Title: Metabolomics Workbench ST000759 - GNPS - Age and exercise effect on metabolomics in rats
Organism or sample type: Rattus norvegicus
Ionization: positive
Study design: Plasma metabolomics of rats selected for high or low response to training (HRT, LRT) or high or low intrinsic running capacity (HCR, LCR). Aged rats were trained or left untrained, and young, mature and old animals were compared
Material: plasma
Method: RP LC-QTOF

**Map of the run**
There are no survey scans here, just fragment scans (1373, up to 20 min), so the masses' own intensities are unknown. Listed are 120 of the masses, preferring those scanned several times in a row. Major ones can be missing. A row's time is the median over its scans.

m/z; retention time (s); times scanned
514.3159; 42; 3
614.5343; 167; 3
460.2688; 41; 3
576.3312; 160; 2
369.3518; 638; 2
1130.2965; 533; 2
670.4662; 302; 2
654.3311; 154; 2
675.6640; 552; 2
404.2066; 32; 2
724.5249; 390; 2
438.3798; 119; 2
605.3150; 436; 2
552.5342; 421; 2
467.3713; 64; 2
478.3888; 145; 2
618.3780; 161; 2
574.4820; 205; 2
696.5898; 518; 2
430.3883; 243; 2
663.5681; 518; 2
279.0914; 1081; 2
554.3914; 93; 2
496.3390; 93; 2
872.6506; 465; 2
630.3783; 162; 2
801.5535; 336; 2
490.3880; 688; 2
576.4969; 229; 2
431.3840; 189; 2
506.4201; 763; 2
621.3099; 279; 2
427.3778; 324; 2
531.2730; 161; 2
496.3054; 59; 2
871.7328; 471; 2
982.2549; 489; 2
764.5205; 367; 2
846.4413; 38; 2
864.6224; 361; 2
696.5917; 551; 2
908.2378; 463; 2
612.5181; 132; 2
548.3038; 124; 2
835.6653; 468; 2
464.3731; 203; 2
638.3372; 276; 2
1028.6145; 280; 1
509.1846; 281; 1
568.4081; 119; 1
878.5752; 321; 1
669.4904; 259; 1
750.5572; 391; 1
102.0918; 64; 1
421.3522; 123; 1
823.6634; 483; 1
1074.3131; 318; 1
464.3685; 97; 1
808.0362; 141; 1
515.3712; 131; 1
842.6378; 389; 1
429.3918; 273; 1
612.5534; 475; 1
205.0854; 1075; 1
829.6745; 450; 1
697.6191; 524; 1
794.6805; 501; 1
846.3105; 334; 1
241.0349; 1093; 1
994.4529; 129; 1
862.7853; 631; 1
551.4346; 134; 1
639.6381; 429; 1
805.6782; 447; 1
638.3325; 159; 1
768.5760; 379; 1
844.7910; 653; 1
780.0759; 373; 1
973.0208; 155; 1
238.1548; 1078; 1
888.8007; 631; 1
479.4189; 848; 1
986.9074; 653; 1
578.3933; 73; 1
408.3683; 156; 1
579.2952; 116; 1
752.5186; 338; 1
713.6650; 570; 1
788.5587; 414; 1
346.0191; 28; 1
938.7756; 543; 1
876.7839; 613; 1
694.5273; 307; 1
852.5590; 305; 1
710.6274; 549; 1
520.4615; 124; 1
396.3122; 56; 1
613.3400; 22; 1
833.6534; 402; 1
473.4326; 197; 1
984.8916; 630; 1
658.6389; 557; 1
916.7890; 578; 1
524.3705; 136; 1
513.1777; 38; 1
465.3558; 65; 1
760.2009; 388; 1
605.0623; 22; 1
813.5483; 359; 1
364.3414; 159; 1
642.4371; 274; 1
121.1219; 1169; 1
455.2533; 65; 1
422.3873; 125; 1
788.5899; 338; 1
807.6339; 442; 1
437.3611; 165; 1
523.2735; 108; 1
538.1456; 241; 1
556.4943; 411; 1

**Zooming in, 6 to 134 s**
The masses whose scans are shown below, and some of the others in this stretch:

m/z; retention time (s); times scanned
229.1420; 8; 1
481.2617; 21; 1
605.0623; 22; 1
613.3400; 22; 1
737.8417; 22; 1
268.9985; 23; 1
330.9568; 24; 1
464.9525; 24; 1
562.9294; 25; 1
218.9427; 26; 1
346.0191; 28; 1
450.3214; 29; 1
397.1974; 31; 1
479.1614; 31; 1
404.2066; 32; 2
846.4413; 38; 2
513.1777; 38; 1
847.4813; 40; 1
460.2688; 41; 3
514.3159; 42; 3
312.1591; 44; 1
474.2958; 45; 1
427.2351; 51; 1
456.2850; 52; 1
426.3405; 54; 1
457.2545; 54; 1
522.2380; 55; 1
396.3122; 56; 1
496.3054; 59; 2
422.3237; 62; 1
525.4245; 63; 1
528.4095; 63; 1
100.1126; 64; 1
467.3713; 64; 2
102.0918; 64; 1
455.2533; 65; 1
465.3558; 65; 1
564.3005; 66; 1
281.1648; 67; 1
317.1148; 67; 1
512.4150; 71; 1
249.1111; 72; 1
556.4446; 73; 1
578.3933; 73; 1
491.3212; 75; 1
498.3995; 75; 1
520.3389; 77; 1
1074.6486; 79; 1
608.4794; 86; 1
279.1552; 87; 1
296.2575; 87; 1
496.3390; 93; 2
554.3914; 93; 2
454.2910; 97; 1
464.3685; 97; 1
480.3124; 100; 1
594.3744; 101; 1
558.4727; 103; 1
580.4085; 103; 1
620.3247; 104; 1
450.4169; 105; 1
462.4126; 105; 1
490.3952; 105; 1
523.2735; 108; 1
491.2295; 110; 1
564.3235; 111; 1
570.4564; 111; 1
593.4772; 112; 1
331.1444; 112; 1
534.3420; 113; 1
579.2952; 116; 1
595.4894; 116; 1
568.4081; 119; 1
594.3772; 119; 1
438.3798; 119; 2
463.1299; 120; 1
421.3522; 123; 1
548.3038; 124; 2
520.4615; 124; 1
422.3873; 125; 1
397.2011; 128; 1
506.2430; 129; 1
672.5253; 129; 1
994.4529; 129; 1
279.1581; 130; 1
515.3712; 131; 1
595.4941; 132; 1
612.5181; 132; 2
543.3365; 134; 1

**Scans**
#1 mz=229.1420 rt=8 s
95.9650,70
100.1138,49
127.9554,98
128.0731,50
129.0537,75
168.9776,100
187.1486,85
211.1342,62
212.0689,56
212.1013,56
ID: No confident match or formula.

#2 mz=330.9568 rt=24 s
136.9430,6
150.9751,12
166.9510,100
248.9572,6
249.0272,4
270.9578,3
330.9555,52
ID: Likely inorganic or metal-containing ion.

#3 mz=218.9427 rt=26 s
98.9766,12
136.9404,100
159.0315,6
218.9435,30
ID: Likely inorganic or metal-containing ion.

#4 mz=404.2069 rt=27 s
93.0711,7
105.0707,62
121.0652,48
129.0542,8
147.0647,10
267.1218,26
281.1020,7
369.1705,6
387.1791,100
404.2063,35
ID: C22H30NO6+; most likely C22H26O6 as [M+NH4]+. No structure assigned.
Ranked candidates for C22H26O6 [M+NH4]+: Cc1ccc(C2OC3COC(c4ccc(C)cc4)OC3C(C(O)CO)O2)cc1: 0.47; Cc1cccc(C2OC3COC(c4cccc(C)c4)OC3C(C(O)CO)O2)c1: 0.06; Cc1ccccc1C1OC2COC(c3ccccc3C)OC2C(C(O)CO)O1: 0.05; Cc1ccc(C2OCC(C3OC(c4ccc(C)cc4)OC3C(O)CO)O2)cc1: 0.04; not listed: 0.38
Peaks: 404.2063 precursor; 387.1791 C22H27O6+ loss of NH3; 369.1705 C22H25O5+ loss of H2O + NH3; 281.1020 C14H17O6+ loss of C8H13N; 267.1218 C14H19O5+ loss of C8H11NO; 147.0647 C6H11O4+; 129.0542 C6H9O3+; 121.0652 C8H9O+; 105.0707 C8H9+

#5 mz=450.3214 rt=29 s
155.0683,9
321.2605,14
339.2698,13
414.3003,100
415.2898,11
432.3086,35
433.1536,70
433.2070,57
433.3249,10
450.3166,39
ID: Tentatively glycodeoxycholic acid, CC(CCC(=O)NCC(=O)O)C1CCC2C3CCC4CC(O)CCC4(C)C3CC(O)C12C (C26H43NO5, [M+H]+).

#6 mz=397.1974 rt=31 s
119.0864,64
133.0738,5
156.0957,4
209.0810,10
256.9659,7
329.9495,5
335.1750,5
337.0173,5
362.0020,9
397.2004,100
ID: Best ion formula, uncertain: C24H29O5+. This scan alone may not settle the call.
Ranked candidates for C24H30O6 [M+H-H2O]+: Dimethyldibenzylidene sorbitol, Cc1ccc(C2OC3COC(c4ccc(C)c(C)c4)OC3C(C(O)CO)O2)cc1C: 0.15; Cc1ccc(C)c(C2OC3COC(c4cc(C)ccc4C)OC3C(C(O)CO)O2)c1: 0.05; not listed: 0.80
Peaks: 397.2004 precursor; 209.0810 C11H13O4+ loss of C13H16O; 119.0864 C9H11+

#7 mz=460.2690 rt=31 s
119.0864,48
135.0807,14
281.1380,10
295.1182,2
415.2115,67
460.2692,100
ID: Best ion formula, uncertain: C26H38NO6+.
Peaks: 460.2692 precursor; 415.2115 C24H31O6+ loss of C2H7N; 281.1380 C15H21O5+ loss of C11H17NO; 135.0807 C9H11O+; 119.0864 C9H11+

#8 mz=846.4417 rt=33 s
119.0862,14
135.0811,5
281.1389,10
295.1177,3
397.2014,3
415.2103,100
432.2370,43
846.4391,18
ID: Low-mass fragments fit 135.0811 C9H11O+, 119.0862 C9H11+.

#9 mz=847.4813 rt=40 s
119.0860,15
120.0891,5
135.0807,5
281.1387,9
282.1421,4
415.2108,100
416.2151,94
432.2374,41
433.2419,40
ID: Low-mass fragments fit 135.0807 C9H11O+, 119.0860 C9H11+.

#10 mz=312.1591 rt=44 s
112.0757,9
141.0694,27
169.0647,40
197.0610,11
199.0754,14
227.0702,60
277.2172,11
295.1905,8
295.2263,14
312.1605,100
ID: Tentatively Piperettine, O=C(C=CC=CC=Cc1ccc2c(c1)OCO2)N1CCCCC1 (C19H21NO3, [M+H]+).
Ranked candidates for C19H21NO3 [M+H]+: Piperettine, O=C(C=CC=CC=Cc1ccc2c(c1)OCO2)N1CCCCC1: 0.70; not listed: 0.30
Peaks: 312.1605 precursor; 227.0702 C14H11O3+ loss of C5H11N; 199.0754 C13H11O2+ loss of C6H11NO; 197.0610 C13H9O2+ loss of C6H13NO; 169.0647 C12H9O+ loss of C7H13NO2; 141.0694 C11H9+ loss of C8H13NO3; 112.0757 C6H10NO+

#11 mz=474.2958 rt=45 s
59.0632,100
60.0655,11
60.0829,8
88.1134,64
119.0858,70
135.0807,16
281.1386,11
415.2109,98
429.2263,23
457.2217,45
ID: Low-mass fragments fit 135.0807 C9H11O+, 119.0858 C9H11+.

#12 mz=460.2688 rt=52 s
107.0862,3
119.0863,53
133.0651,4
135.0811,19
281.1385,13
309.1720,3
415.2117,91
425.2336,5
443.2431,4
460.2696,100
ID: Best ion formula, uncertain: C26H38NO6+.
Peaks: 460.2696 precursor; 443.2431 C26H35O6+ loss of NH3; 425.2336 C26H33O5+ loss of H2O + NH3; 415.2117 C24H31O6+ loss of C2H7N; 281.1385 C15H21O5+ loss of C11H17NO; 135.0811 C9H11O+; 133.0651 C9H9O+; 119.0863 C9H11+

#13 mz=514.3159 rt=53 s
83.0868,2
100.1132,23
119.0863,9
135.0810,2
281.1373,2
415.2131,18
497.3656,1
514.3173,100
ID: Low-mass fragments fit 135.0810 C9H11O+, 119.0863 C9H11+.

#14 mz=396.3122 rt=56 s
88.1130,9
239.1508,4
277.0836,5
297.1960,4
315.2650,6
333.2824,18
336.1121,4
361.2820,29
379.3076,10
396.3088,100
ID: Low-mass fragments fit 88.1130 C5H14N+.

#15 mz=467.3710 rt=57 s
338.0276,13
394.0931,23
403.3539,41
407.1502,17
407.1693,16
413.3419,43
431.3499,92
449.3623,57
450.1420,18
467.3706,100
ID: Best ion formula, uncertain: C28H51O5+.
Peaks: 467.3706 precursor; 449.3623 C28H49O4+ loss of H2O; 431.3499 C28H47O3+ loss of 2 H2O; 413.3419 C28H45O2+ loss of 3 H2O

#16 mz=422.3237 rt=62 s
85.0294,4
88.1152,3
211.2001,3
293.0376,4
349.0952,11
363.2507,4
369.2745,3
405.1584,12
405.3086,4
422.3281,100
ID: Losses from the precursor: C3H9N to 363.2507. Low-mass fragments fit 85.0294 C4H5O2+.

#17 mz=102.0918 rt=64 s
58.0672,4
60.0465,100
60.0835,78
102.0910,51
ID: Best ion formula, uncertain: C5H12NO+.

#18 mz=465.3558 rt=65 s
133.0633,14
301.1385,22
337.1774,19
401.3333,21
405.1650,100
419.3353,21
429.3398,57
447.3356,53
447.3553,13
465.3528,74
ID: Best ion formula, uncertain: C28H49O5+. This spectrum alone may not be enough to confirm it.

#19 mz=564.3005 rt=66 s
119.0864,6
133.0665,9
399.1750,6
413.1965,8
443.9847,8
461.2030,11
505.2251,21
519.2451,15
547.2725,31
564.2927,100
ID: Losses from the precursor: C2H7N to 519.2451. Low-mass fragments fit 119.0864 C9H11+.

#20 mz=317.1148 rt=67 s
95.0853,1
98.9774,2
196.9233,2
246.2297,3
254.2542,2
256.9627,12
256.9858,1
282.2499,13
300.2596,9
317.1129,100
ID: Low-mass fragments fit 95.0853 C7H11+.

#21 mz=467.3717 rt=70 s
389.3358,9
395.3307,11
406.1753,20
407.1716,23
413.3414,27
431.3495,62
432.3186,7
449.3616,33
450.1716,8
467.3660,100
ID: Losses from the precursor: H2O to 449.3616, 2 H2O to 431.3495, 3 H2O to 413.3414.

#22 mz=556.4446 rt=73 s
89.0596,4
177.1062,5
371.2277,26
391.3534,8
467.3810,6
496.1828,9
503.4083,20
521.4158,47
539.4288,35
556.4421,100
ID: Best ion formula, uncertain: C28H62NO9+. This scan alone may not settle the call.

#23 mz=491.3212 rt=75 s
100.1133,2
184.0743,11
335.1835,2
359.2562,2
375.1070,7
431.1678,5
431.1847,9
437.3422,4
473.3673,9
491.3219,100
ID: Tentatively the lipid SM 19:2;O2 (C24H47N2O6P, [M+H]+).

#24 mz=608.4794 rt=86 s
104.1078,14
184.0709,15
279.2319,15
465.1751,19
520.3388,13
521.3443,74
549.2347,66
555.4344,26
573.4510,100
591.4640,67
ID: Low-mass fragments fit 104.1078 C5H14NO+.

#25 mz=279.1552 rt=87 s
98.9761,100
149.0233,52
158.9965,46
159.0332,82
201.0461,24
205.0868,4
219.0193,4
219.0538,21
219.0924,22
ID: Probably not a sample metabolite as such: calcium adduct ion, CaC10H27N2O4+.

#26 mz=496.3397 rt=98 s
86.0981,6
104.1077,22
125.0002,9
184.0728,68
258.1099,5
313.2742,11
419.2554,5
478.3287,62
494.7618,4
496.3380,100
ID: Fragments are those of a lysophosphatidylcholine. Mass fits LPC 16:0, C24H50NO7P, as [M+H]+.
Peaks: 496.3380 precursor; 478.3287 C24H49NO6P+ loss of H2O; 419.2554 C21H40O6P+; 313.2742 C19H37O3+ loss of C5H14NO4P; 258.1099 C8H21NO6P+; 184.0728 C5H15NO4P+; 125.0002 C2H6O4P+; 104.1077 C5H14NO+

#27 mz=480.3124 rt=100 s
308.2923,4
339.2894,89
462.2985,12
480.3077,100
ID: Candidate ion formulas, none certain: C30H42NO4+, score 0.61.

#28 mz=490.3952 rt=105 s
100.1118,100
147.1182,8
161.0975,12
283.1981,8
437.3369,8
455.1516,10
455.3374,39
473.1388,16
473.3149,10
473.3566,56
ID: Low-mass fragments fit 100.1118 C6H14N+.

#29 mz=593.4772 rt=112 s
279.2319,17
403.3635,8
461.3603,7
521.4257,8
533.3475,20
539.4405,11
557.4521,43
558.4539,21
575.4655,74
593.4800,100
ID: Best ion formula, uncertain: C36H65O6+. This spectrum alone may not be enough to confirm it.

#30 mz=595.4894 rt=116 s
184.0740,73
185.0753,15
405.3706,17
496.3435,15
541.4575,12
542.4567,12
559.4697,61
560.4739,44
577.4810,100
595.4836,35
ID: Candidate ion formulas, none certain: C31H67N2O8+, score 0.16. Losses from the precursor: H2O to 577.4810, 2 H2O to 559.4697, 3 H2O to 541.4575.

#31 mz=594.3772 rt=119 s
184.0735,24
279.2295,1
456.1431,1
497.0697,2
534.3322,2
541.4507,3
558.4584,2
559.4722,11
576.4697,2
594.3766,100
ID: Tentatively the lipid PC 21:1;O (C29H56NO9P, [M+H]+).
Peaks: 594.3766 precursor; 184.0735 C5H15NO4P+

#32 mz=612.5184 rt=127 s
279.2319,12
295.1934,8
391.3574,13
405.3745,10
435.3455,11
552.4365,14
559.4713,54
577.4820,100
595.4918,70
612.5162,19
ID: C36H70NO6+; most likely C36H66O6 as [M+NH4]+. No structure assigned.
Peaks: 612.5162 precursor; 595.4918 C36H67O6+ loss of NH3; 577.4820 C36H65O5+ loss of H2O + NH3; 559.4713 C36H63O4+ loss of 2 H2O + NH3; 552.4365 C33H60O6+•; 405.3745 C27H49O2+; 391.3574 C26H47O2+; 279.2319 C18H31O2+

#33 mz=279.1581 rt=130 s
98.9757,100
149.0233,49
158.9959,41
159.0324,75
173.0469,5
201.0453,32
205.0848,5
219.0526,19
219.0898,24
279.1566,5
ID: Probably not a sample metabolite as such: calcium adduct ion, CaC10H27N2O4+.

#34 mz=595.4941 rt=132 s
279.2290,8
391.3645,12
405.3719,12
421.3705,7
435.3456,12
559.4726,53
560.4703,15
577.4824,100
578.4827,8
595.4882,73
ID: Elutes with scan 32, and together they fit one molecule, C36H66O6, as [M+NH4]+ there and [M+H]+ here. So this ion is probably C36H67O6+.
Peaks: 595.4882 precursor; 577.4824 C36H65O5+ loss of H2O; 559.4726 C36H63O4+ loss of 2 H2O; 435.3456 C27H47O4+ loss of C9H20O2; 405.3719 C27H49O2+ loss of C9H18O4

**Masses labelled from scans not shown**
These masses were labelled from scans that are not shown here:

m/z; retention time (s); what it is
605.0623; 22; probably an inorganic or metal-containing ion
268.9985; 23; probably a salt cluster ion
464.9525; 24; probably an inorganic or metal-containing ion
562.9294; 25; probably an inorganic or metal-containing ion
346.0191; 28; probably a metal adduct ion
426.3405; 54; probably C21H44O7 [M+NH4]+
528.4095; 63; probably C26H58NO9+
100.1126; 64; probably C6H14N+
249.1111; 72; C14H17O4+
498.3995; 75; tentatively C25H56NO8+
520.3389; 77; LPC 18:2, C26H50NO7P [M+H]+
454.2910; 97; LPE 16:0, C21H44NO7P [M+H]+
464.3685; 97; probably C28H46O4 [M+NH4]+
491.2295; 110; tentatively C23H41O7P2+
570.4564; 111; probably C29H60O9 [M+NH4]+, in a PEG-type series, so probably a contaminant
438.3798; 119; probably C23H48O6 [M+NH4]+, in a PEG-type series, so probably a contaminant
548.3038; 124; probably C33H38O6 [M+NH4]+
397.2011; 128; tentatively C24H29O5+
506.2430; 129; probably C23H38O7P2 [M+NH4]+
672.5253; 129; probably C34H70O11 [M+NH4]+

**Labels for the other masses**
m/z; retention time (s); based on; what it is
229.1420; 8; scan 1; unknown
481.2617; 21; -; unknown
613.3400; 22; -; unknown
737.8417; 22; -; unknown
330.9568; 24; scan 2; probably an inorganic or metal-containing ion
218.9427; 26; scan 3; probably an inorganic or metal-containing ion
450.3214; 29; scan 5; tentatively glycodeoxycholic acid, C26H43NO5 [M+H]+
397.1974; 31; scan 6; tentatively C24H29O5+
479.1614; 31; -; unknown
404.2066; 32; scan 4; probably C22H26O6 [M+NH4]+
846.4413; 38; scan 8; unknown
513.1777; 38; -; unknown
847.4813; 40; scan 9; unknown
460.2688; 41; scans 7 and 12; tentatively C26H38NO6+
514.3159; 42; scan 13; unknown
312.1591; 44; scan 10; tentatively Piperettine, C19H21NO3 [M+H]+
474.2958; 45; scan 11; unknown
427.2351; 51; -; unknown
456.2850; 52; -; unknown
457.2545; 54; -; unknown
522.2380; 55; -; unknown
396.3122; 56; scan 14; unknown
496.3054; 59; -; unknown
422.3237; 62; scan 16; unknown
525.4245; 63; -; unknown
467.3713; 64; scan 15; tentatively C28H51O5+
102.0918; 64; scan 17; tentatively C5H12NO+
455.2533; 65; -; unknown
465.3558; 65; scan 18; tentatively C28H49O5+
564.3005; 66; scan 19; unknown
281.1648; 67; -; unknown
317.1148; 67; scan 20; unknown
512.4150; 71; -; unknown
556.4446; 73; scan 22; tentatively C28H62NO9+
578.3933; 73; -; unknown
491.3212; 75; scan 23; tentatively SM 19:2;O2, C24H47N2O6P [M+H]+
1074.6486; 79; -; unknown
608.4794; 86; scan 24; unknown
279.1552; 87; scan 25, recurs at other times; probably a calcium adduct ion (perhaps background, or a peak's tail)
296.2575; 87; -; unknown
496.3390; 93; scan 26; LPC 16:0, C24H50NO7P [M+H]+
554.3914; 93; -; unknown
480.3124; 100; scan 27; unknown
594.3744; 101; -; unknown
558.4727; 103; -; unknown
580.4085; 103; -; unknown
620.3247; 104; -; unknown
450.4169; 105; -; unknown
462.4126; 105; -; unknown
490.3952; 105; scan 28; unknown
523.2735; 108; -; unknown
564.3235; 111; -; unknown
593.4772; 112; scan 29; tentatively C36H65O6+
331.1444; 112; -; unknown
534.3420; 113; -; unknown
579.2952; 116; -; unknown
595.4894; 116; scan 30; unknown
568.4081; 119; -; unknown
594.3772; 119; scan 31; tentatively PC 21:1;O, C29H56NO9P [M+H]+
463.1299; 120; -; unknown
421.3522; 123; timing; probably [M+H]+ of the molecule that gives 438.3798 (C23H48O6), in a PEG-type series, so probably a contaminant
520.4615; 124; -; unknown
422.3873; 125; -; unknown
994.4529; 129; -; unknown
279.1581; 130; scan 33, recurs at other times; probably a calcium adduct ion (perhaps background, or a peak's tail)
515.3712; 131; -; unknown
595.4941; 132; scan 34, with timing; probably [M+H]+ of the molecule that gives 612.5181 (C36H66O6)
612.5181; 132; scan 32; probably C36H66O6 [M+NH4]+
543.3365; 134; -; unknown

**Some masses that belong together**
- At 119 s, 2 masses probably come from one molecule, C23H48O6, in a PEG-type series, so probably a contaminant: 438.3798 [M+NH4]+ and 421.3522 [M+H]+.
- At 132 s, 2 masses probably come from one molecule, C36H66O6: 612.5181 [M+NH4]+ and 595.4941 [M+H]+.